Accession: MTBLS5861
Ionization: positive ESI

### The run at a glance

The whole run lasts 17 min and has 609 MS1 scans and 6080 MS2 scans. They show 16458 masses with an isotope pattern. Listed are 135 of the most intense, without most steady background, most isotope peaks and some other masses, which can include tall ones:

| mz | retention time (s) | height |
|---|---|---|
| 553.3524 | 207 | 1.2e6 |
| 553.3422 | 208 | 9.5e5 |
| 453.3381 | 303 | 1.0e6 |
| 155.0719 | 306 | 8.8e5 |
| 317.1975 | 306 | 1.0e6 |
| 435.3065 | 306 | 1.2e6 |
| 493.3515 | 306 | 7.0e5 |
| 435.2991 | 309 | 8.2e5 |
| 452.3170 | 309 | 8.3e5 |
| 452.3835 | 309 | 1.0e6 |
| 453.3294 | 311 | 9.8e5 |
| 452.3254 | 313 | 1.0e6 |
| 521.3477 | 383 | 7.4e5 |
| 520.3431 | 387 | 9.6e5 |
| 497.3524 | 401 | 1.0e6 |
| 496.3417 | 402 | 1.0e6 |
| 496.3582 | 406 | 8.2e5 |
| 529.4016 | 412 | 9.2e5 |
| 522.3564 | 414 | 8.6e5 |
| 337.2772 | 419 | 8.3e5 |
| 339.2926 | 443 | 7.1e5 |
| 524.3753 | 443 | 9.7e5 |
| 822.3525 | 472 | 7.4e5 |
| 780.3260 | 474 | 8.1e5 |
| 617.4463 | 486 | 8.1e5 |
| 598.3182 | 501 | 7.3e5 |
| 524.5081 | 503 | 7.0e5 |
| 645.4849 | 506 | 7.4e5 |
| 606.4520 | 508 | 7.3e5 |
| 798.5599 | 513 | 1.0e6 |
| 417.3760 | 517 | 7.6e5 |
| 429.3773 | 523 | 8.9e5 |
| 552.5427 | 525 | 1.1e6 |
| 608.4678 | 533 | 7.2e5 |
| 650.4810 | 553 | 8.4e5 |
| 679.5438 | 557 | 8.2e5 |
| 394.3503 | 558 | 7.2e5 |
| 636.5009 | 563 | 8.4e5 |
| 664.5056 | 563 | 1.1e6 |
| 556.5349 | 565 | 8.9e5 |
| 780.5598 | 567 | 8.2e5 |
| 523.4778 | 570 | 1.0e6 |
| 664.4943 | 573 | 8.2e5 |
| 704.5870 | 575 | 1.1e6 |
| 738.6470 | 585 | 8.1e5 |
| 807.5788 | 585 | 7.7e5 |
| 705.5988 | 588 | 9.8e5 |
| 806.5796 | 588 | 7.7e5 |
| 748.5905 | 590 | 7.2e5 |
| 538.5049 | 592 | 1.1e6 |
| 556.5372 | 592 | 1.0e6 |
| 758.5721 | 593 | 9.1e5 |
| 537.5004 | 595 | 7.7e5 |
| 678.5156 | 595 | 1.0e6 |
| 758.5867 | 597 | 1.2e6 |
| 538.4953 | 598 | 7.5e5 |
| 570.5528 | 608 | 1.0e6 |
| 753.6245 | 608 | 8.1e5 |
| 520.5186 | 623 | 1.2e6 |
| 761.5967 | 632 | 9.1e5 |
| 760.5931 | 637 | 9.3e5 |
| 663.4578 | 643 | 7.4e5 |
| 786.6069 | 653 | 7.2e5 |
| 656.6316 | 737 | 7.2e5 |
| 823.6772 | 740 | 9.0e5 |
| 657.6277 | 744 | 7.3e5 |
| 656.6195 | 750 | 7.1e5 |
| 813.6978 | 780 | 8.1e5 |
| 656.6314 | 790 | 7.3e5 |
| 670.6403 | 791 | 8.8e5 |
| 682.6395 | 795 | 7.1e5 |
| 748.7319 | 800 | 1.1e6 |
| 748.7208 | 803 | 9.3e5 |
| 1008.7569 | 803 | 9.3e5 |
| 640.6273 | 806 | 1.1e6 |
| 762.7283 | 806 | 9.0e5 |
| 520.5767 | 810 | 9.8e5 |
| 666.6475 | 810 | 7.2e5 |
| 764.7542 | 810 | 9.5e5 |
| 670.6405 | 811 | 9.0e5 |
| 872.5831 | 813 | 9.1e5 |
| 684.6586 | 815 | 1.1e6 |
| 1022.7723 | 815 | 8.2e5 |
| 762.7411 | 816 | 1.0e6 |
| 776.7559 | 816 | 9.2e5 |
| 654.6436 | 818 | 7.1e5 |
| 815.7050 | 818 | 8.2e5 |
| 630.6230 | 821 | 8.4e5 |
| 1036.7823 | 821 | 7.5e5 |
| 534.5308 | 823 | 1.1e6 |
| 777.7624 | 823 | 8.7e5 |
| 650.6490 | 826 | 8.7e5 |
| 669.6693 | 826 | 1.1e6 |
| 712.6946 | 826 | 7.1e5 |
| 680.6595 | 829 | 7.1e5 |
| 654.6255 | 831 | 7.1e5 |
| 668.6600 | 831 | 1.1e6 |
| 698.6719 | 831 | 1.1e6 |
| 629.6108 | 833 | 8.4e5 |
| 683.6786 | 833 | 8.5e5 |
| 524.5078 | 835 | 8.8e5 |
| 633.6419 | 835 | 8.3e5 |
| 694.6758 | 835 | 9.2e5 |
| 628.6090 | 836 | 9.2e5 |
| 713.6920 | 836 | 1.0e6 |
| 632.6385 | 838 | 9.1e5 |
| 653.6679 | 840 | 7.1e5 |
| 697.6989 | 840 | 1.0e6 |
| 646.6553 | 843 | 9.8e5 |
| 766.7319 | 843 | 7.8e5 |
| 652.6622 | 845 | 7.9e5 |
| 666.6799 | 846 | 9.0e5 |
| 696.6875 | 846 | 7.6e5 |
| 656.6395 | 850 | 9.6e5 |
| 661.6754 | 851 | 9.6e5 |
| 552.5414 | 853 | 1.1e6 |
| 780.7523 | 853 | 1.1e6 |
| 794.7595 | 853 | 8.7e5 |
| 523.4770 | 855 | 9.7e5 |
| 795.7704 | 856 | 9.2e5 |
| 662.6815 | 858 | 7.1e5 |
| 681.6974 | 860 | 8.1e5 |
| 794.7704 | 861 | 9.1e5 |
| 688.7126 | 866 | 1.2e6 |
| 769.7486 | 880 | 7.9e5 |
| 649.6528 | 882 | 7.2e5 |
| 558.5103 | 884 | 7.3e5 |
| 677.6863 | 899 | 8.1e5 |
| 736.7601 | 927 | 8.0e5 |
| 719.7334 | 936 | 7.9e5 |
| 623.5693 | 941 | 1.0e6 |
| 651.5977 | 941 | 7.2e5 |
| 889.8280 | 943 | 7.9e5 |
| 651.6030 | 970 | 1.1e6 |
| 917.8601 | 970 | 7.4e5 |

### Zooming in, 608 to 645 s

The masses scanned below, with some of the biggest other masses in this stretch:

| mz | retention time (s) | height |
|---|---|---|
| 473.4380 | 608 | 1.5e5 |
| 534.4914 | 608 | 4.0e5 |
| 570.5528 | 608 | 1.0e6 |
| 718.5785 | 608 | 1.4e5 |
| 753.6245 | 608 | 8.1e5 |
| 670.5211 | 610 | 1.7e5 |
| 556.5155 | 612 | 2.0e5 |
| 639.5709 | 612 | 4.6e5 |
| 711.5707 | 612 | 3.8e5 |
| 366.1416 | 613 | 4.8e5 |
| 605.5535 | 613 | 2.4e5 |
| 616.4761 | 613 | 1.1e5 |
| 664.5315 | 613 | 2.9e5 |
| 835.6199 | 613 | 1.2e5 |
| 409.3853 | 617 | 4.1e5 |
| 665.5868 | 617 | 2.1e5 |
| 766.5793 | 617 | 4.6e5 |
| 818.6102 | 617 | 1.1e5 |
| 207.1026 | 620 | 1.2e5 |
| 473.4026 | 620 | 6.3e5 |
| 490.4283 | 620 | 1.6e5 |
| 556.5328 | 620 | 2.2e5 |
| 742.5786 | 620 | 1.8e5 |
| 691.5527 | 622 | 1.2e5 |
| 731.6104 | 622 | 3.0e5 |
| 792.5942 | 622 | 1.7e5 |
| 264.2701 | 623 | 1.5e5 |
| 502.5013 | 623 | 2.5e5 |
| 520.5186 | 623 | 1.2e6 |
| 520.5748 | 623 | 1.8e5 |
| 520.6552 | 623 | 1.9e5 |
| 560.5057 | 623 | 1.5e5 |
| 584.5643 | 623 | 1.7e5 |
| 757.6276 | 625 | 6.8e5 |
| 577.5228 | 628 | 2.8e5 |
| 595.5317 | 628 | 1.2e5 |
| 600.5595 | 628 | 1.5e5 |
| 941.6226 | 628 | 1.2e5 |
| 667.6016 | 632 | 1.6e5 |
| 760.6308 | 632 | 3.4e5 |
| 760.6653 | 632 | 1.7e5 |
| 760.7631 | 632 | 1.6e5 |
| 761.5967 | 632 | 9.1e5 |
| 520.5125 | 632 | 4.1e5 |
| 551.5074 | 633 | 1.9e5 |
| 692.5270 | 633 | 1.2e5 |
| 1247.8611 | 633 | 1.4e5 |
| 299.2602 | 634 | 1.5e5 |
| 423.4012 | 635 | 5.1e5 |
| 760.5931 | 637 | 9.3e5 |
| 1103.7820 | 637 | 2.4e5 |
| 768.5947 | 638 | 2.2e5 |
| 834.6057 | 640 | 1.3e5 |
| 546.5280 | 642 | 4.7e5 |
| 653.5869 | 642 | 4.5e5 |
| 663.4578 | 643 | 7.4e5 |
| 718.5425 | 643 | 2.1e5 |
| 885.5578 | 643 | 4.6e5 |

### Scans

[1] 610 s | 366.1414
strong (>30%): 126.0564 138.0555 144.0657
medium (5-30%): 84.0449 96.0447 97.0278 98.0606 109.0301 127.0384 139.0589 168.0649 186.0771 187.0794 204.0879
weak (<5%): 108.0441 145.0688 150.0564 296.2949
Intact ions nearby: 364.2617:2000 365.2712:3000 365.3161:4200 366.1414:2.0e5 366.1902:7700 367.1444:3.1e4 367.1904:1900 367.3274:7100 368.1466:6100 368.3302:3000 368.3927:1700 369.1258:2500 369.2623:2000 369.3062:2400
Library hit: Glycan Lacto-N-biose; C14H25NO11; [M+H-H2O]+; CC(=O)NC1C(O)OC(CO)C(O)C1OC1OC(CO)C(O)C(O)C1O. Stereochemistry is not determined. Compound class: Organic oxygen compounds > Organooxygen compounds.
Assigned peaks: 84.0449: C4H6NO+; 96.0447: C5H6NO+; 97.0278: C5H5O2+; 98.0606: C5H8NO+; 126.0564: C6H8NO2+; 127.0384: C6H7O3+; 138.0555: C7H8NO2+; 144.0657: C6H10NO3+; 186.0771: C8H12NO4+; 204.0879: C8H14NO5+

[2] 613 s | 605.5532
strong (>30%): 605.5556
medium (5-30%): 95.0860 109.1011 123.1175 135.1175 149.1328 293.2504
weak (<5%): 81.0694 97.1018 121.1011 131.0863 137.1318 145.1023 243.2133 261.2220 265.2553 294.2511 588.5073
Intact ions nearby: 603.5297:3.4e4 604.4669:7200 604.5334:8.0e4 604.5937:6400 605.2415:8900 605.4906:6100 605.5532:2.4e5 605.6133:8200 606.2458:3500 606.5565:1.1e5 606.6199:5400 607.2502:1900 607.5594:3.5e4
Candidate ion formulas, none certain: C39H73O4+, score 0.81. The first would be C39H72O4 as [M+H]+. Under C39H73O4+: fragments: 293.2504 C19H33O2+, 265.2553 C18H33O+, 261.2220 C18H29O+, 149.1328 C11H17+, 145.1023 C11H13+, 135.1175 C10H15+, 131.0863 C10H11+, 123.1175 C9H15+, 121.1011 C9H13+, 109.1011 C8H13+, 97.1018 C7H13+, 95.0860 C7H11+, 81.0694 C6H9+.

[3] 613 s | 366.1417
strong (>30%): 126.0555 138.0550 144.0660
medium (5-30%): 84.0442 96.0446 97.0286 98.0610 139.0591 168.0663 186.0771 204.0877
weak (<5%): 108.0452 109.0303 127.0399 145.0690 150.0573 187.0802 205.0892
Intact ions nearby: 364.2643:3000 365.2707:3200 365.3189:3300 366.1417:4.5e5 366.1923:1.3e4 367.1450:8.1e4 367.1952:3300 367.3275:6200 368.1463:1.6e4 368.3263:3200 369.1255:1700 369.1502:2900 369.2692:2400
Glycan Lacto-N-biose, C14H25NO11, [M+H-H2O]+, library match (level 2). SMILES C1(OC2OC(CO)C(O)C(O)C2O)C(O)C(CO)OC(O)C1NC(C)=O Isomers are not excluded.
Assigned peaks: 84.0442: C4H6NO+; 96.0446: C5H6NO+; 97.0286: C5H5O2+; 98.0610: C5H8NO+; 126.0555: C6H8NO2+; 127.0399: C6H7O3+; 138.0550: C7H8NO2+; 144.0660: C6H10NO3+; 168.0663: C8H10NO3+; 186.0771: C8H12NO4+; 204.0877: C8H14NO5+

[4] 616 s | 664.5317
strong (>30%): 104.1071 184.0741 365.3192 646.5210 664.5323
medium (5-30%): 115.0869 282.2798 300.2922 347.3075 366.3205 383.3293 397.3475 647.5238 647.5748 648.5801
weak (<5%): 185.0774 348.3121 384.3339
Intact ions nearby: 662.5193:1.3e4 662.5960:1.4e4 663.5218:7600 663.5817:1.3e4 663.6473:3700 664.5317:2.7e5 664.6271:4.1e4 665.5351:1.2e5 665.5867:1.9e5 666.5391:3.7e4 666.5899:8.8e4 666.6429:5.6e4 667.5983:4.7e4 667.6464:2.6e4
Lipid: PC O-28:0 (C36H74NO7P, [M+H]+).
Assigned peaks: 104.1071: C5H14NO+; 184.0741: C5H15NO4P+; 282.2798: C18H36NO+; 300.2922: C18H38NO2+; 348.3121: C19H42NO4+; 646.5210: C36H73NO6P+; 664.5323: precursor

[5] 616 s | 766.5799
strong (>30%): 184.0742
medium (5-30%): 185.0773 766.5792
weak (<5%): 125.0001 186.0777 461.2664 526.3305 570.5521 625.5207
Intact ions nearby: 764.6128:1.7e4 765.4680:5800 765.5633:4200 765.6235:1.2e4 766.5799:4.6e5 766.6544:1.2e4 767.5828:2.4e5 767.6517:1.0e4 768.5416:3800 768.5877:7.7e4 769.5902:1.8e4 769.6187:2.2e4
Level 3: PC O-36:5 | C44H80NO7P | [M+H]+. Sum composition; the individual chains are not resolved.
Assigned peaks: 184.0742: C5H15NO4P+; 766.5792: precursor

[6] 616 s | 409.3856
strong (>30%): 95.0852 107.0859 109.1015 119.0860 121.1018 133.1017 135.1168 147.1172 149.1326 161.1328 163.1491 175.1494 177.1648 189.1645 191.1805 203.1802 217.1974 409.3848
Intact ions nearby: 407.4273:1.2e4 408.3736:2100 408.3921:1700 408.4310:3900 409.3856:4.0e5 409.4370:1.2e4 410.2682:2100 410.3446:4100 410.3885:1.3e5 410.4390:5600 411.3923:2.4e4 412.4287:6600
The ion is C30H49+.
Assigned peaks: 95.0852: C7H11+; 107.0859: C8H11+; 109.1015: C8H13+; 119.0860: C9H11+; 121.1018: C9H13+; 133.1017: C10H13+; 135.1168: C10H15+; 147.1172: C11H15+; 149.1326: C11H17+; 161.1328: C12H17+; 163.1491: C12H19+; 175.1494: C13H19+; 177.1648: C13H21+; 189.1645: C14H21+; 191.1805: C14H23+; 203.1802: C15H23+; 409.3848: precursor

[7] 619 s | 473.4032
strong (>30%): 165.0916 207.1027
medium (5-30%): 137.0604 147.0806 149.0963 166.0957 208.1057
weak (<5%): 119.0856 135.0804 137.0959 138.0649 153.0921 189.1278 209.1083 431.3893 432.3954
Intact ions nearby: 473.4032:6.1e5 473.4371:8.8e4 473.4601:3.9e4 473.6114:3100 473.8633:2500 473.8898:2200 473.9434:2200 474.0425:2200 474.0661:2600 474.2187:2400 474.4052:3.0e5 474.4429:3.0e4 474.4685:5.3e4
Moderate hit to alpha-TOCHOPHERYL ACETATE, CC(=O)Oc1c(C)c(C)c2c(c1C)CCC(C)(CCCC(C)CCCC(C)CCCC(C)C)O2; C31H52O3 as [M+H]+. The formula is firmer than the structure. Chain isomers are possible. Compound class: Prenol lipids.
Assigned peaks: 119.0856: C9H11+; 135.0804: C9H11O+; 137.0959: C9H13O+; 147.0806: C10H11O+; 149.0963: C10H13O+; 153.0921: C9H13O2+; 165.0916: C10H13O2+; 189.1278: C13H17O+; 207.1027: C12H15O3+; 431.3893: C29H51O2+

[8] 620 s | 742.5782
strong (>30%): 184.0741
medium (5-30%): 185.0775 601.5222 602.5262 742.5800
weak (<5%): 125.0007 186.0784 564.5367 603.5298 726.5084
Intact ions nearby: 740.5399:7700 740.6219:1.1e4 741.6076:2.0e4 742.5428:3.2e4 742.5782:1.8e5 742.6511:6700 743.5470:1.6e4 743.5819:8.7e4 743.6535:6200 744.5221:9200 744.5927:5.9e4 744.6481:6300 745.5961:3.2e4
ether phosphatidylcholine; PC O-34:3; C42H80NO7P; [M+H]+. Only the total of carbons and double bonds is known.
Assigned peaks: 184.0741: C5H15NO4P+; 601.5222: C39H69O4+; 602.5262: C35H73NO4P+; 742.5800: precursor

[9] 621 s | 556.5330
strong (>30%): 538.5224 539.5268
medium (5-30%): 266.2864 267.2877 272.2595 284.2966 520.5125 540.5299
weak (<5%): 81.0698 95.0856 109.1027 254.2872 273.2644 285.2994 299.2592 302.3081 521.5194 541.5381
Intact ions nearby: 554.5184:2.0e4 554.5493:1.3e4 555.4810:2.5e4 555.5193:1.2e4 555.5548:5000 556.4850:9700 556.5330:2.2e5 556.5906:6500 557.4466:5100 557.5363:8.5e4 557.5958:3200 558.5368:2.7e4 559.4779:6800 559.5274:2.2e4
Likely the lipid Cer 34:0;O3 (C34H69NO4, [M+H]+).
Assigned peaks: 266.2864: C18H36N+; 272.2595: C16H34NO2+; 284.2966: C18H38NO+; 520.5125: C34H66NO2+; 538.5224: C34H68NO3+

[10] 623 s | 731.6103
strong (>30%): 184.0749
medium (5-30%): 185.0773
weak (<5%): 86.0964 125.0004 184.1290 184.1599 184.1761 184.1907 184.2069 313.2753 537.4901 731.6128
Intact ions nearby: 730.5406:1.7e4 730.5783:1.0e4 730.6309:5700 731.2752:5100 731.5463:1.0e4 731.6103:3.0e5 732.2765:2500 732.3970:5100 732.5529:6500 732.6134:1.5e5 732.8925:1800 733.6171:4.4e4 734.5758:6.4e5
sphingomyelin; SM 36:1;O2; C41H83N2O6P; [M+H]+. Only the total of carbons and double bonds is known.
Assigned peaks: 184.0749: C5H15NO4P+; 731.6128: precursor

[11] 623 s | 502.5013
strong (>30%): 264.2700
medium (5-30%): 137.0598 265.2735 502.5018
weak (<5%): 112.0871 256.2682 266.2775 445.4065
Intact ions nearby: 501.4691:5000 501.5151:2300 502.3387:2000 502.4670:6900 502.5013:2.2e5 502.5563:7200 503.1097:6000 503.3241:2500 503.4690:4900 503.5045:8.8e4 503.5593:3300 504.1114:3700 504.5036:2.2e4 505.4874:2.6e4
A weak lead: Cer 34:1;O2, C34H67NO3, [M+H-2H2O]+.
Assigned peaks: 264.2700: C18H34N+; 502.5018: precursor

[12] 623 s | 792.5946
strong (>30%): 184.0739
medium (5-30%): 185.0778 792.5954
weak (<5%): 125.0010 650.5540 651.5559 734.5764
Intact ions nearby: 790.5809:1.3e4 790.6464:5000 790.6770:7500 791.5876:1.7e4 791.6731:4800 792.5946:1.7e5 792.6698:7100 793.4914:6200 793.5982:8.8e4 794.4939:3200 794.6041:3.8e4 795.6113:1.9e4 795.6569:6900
Lipid: PC O-38:6 (C46H82NO7P, [M+H]+).
Assigned peaks: 184.0739: C5H15NO4P+; 792.5954: precursor

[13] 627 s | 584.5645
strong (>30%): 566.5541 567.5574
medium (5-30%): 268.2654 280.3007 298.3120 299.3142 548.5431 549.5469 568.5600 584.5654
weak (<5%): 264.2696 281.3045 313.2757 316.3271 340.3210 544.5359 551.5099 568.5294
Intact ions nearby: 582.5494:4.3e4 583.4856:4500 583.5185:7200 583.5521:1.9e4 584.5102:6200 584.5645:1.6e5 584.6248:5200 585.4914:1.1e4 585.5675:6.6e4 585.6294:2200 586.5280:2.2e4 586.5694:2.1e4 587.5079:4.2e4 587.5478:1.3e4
Likely formula C36H73NO4 ([M+H]+, ion C36H74NO4+). Class: Sphingolipids.
Assigned peaks: 268.2654: C17H34NO+; 280.3007: C19H38N+; 298.3120: C19H40NO+; 340.3210: C21H42NO2+; 548.5431: C36H70NO2+; 566.5541: C36H72NO3+; 584.5654: precursor

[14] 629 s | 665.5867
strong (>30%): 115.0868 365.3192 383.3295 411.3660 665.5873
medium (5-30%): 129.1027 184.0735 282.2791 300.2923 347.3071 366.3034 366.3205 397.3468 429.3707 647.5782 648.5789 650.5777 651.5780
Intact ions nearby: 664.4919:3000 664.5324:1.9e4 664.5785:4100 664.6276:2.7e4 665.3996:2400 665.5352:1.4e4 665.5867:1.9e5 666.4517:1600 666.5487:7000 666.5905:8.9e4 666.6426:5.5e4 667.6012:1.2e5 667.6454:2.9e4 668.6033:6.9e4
Tentative composition C40H77N2O5+.
Assigned peaks: 115.0868: C5H11N2O+; 129.1027: C6H13N2O+; 282.2791: C18H36NO+; 300.2923: C18H38NO2+; 347.3071: C22H39N2O+; 366.3034: C22H40NO3+; 383.3295: C22H43N2O3+; 429.3707: C24H49N2O4+; 647.5782: C40H75N2O4+; 648.5789: C40H76N2O4+•; 665.5873: precursor

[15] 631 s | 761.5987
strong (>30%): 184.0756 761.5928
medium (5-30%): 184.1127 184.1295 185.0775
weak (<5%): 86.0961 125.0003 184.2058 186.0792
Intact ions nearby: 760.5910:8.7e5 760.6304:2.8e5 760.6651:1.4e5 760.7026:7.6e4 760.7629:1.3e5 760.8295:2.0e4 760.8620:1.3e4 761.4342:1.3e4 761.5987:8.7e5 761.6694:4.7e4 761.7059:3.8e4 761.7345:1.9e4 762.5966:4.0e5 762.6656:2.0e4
Likely the lipid PC 34:1 (C42H82NO8P, [M+H]+). What was isolated is the M+1 isotope of that ion.

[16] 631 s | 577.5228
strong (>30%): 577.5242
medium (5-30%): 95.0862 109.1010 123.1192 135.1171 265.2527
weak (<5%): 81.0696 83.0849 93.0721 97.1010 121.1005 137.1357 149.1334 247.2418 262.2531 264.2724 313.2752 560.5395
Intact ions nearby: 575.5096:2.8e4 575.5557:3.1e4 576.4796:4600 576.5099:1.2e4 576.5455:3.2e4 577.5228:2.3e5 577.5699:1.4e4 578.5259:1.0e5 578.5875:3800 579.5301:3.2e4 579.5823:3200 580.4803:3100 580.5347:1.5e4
The ion is C37H69O4+. Class: Glycerolipids.
Assigned peaks: 81.0696: C6H9+; 83.0849: C6H11+; 95.0862: C7H11+; 97.1010: C7H13+; 109.1010: C8H13+; 135.1171: C10H15+; 149.1334: C11H17+; 247.2418: C18H31+; 265.2527: C18H33O+; 313.2752: C19H37O3+; 577.5242: precursor

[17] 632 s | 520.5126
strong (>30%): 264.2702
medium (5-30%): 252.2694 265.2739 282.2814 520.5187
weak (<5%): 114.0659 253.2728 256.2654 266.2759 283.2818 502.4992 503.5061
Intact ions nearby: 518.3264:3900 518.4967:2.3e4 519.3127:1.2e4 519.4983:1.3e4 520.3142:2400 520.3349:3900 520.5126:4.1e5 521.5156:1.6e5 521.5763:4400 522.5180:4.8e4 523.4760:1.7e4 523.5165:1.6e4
Fragments are those of a ceramide. Mass fits Cer 18:1;O2/16:0, C34H67NO3, as [M+H-H2O]+. Double-bond positions are not determined.
Assigned peaks: 252.2694: C17H34N+; 264.2702: C18H34N+; 282.2814: C18H36NO+

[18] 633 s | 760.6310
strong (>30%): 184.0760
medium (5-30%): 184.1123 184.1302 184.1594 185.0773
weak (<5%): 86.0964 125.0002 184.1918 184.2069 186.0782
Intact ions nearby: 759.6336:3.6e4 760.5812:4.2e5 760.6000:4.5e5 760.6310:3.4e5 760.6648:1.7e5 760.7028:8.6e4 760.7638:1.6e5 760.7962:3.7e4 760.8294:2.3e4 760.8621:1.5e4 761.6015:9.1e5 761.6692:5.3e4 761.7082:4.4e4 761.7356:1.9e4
Likely the lipid PC O-35:1 (C43H86NO7P, [M+H]+). The spectrum may be mixed.
Assigned peaks: 184.0760: C12H10NO+; 184.1123: C13H14N+

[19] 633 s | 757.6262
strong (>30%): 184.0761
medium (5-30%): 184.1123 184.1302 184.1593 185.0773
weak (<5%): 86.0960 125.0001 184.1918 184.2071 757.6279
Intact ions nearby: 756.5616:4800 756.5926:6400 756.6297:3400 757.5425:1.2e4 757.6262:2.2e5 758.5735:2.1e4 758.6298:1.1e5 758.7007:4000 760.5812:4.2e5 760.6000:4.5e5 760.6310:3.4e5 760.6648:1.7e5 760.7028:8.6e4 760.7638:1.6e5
Likely formula C43H85N2O6P ([M+H]+, ion C43H86N2O6P+). Class: Sphingolipids.
Assigned peaks: 184.0761: C12H10NO+; 184.1123: C13H14N+; 757.6279: precursor

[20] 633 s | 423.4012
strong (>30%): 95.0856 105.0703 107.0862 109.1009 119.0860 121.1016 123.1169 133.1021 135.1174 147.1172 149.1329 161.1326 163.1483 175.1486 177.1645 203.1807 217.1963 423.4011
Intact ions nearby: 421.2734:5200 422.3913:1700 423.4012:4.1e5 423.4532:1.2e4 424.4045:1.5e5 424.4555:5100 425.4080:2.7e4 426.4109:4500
The ion is C31H51+.
Assigned peaks: 95.0856: C7H11+; 105.0703: C8H9+; 107.0862: C8H11+; 109.1009: C8H13+; 119.0860: C9H11+; 121.1016: C9H13+; 123.1169: C9H15+; 133.1021: C10H13+; 135.1174: C10H15+; 147.1172: C11H15+; 149.1329: C11H17+; 161.1326: C12H17+; 163.1483: C12H19+; 175.1486: C13H19+; 177.1645: C13H21+; 203.1807: C15H23+; 217.1963: C16H25+; 423.4011: precursor

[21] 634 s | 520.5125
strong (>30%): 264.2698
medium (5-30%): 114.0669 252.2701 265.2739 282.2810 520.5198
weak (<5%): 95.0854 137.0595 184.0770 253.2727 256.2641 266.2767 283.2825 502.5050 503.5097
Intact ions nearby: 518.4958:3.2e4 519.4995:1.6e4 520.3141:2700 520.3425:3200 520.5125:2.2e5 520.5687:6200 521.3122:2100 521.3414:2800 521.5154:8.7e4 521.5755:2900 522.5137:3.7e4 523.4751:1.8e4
Fragments are those of a ceramide. Mass fits Cer 18:1;O2/16:0, C34H67NO3, as [M+H-H2O]+. Double-bond positions are not determined.
Assigned peaks: 252.2701: C17H34N+; 264.2698: C18H34N+; 282.2810: C18H36NO+

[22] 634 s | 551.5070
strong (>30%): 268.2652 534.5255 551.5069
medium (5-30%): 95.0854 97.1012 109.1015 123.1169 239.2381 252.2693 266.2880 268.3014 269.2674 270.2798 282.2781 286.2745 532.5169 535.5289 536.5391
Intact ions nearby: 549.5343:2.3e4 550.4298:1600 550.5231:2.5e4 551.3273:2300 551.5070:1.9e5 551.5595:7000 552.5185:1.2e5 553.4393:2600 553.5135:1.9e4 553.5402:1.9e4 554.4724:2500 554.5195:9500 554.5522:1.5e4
Fragments with one fitting formula: 123.1169 C9H15+, 109.1015 C8H13+, 97.1012 C7H13+, 95.0854 C7H11+.

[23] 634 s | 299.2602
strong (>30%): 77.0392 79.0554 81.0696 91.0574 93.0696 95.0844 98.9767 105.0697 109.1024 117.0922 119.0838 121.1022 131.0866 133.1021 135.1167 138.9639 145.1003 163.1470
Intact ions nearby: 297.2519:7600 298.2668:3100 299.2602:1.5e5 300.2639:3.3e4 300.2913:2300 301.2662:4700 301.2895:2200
Tentative composition C18H35O3+.

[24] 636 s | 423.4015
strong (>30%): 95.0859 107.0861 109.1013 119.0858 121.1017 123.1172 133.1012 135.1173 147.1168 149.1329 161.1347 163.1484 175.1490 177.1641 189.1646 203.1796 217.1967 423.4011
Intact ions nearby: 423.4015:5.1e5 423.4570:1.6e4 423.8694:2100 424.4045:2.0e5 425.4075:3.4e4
The ion is C31H51+.
Assigned peaks: 95.0859: C7H11+; 107.0861: C8H11+; 109.1013: C8H13+; 119.0858: C9H11+; 121.1017: C9H13+; 123.1172: C9H15+; 133.1012: C10H13+; 135.1173: C10H15+; 147.1168: C11H15+; 149.1329: C11H17+; 163.1484: C12H19+; 175.1490: C13H19+; 177.1641: C13H21+; 189.1646: C14H21+; 203.1796: C15H23+; 217.1967: C16H25+; 423.4011: precursor

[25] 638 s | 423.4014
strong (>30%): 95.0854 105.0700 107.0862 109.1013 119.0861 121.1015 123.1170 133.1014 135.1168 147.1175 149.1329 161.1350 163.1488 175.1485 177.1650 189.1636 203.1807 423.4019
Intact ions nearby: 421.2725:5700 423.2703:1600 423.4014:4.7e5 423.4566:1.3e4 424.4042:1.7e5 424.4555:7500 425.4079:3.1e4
The ion is C31H51+.
Assigned peaks: 95.0854: C7H11+; 105.0700: C8H9+; 107.0862: C8H11+; 109.1013: C8H13+; 119.0861: C9H11+; 121.1015: C9H13+; 123.1170: C9H15+; 133.1014: C10H13+; 135.1168: C10H15+; 147.1175: C11H15+; 149.1329: C11H17+; 163.1488: C12H19+; 175.1485: C13H19+; 177.1650: C13H21+; 189.1636: C14H21+; 203.1807: C15H23+; 423.4019: precursor

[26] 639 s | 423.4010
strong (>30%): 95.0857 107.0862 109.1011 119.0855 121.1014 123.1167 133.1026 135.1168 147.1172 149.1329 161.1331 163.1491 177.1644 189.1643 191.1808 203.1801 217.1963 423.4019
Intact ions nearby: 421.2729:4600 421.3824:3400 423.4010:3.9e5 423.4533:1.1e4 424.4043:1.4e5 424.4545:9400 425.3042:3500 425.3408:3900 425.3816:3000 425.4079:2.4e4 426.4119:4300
The ion is C31H51+.
Assigned peaks: 95.0857: C7H11+; 107.0862: C8H11+; 109.1011: C8H13+; 119.0855: C9H11+; 121.1014: C9H13+; 123.1167: C9H15+; 133.1026: C10H13+; 135.1168: C10H15+; 147.1172: C11H15+; 149.1329: C11H17+; 161.1331: C12H17+; 163.1491: C12H19+; 177.1644: C13H21+; 189.1643: C14H21+; 191.1808: C14H23+; 203.1801: C15H23+; 217.1963: C16H25+; 423.4019: precursor

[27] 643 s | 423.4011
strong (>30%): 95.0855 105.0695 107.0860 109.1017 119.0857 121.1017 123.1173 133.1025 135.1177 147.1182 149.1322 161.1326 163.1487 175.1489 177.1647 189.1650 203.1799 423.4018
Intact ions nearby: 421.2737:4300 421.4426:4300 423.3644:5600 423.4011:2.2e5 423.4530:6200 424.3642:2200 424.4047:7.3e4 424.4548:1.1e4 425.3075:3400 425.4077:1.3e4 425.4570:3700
The ion is C31H51+.
Assigned peaks: 95.0855: C7H11+; 105.0695: C8H9+; 107.0860: C8H11+; 109.1017: C8H13+; 119.0857: C9H11+; 121.1017: C9H13+; 123.1173: C9H15+; 133.1025: C10H13+; 135.1177: C10H15+; 147.1182: C11H15+; 149.1322: C11H17+; 161.1326: C12H17+; 163.1487: C12H19+; 175.1489: C13H19+; 177.1647: C13H21+; 189.1650: C14H21+; 203.1799: C15H23+; 423.4018: precursor

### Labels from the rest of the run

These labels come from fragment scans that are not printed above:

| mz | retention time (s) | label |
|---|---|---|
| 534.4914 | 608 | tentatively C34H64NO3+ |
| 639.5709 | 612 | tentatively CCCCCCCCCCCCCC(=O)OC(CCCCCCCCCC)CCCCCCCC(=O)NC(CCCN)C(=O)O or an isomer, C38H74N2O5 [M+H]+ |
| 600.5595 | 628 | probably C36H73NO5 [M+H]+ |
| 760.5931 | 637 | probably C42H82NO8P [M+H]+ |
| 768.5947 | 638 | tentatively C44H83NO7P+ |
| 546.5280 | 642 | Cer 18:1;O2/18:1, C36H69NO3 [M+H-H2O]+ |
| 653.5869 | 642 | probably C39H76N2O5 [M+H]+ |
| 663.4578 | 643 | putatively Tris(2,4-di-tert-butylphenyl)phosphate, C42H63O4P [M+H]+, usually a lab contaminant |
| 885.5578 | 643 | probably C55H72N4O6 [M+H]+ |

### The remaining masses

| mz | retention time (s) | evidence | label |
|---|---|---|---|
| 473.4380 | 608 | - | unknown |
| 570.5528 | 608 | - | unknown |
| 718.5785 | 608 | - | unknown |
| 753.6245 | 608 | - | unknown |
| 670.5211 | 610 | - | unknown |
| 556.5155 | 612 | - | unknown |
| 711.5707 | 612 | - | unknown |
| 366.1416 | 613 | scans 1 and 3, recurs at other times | putatively Glycan Lacto-N-biose or an isomer, C14H25NO11 [M+H-H2O]+ (perhaps background, or a peak's tail) |
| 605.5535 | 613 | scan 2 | unknown |
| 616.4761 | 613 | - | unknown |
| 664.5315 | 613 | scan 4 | PC O-28:0, C36H74NO7P [M+H]+ |
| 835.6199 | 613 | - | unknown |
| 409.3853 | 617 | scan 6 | C30H49+ |
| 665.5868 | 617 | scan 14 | tentatively C40H77N2O5+ |
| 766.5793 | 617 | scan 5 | PC O-36:5, C44H80NO7P [M+H]+ |
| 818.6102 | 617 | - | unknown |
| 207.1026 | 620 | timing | probably an in-source fragment of the molecule that gives 473.4026 (tentatively alpha-TOCHOPHERYL ACETATE or an isomer) |
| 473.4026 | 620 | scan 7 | tentatively alpha-TOCHOPHERYL ACETATE or an isomer, C31H52O3 [M+H]+ |
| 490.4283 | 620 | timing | probably [M+NH4]+ of the molecule that gives 473.4026 (tentatively alpha-TOCHOPHERYL ACETATE or an isomer) |
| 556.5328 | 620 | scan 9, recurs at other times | likely Cer 34:0;O3, C34H69NO4 [M+H]+ (perhaps background, or a peak's tail) |
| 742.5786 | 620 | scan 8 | PC O-34:3, C42H80NO7P [M+H]+ |
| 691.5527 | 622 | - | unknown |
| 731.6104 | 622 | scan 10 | SM 36:1;O2, C41H83N2O6P [M+H]+ |
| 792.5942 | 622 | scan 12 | PC O-38:6, C46H82NO7P [M+H]+ |
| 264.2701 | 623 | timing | probably an in-source fragment of the molecule that gives 502.5013 (tentatively Cer 34:1;O2) |
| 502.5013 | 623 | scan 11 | tentatively Cer 34:1;O2, C34H67NO3 [M+H-2H2O]+ |
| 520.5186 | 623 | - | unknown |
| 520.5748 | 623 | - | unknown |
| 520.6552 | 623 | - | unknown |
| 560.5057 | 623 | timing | probably [M+Na]+ of the molecule that gives 502.5013 (tentatively Cer 34:1;O2) |
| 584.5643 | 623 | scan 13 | probably C36H73NO4 [M+H]+ |
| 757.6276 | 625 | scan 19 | probably C43H85N2O6P [M+H]+ |
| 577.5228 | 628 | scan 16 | C37H69O4+ |
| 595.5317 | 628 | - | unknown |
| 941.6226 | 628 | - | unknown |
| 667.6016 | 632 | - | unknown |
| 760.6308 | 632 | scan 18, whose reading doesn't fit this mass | unknown |
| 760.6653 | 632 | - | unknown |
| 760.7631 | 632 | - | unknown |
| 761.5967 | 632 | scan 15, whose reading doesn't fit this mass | unknown |
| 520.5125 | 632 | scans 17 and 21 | Cer 18:1;O2/16:0, C34H67NO3 [M+H-H2O]+ |
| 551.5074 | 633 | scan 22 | unknown |
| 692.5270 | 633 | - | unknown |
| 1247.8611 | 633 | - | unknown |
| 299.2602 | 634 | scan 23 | tentatively C18H35O3+ |
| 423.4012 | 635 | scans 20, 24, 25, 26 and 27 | C31H51+ |
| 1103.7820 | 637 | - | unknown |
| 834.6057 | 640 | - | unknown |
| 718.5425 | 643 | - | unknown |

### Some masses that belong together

- At 620 s, 3 masses probably come from one molecule, tentatively alpha-TOCHOPHERYL ACETATE or an isomer (C31H52O3): 473.4026 [M+H]+, 490.4283 [M+NH4]+ and 207.1026 fragment.
- At 623 s, 3 masses probably come from one molecule, tentatively Cer 34:1;O2 (C34H67NO3): 502.5013 [M+H-2H2O]+, 560.5057 [M+Na]+ and 264.2701 fragment.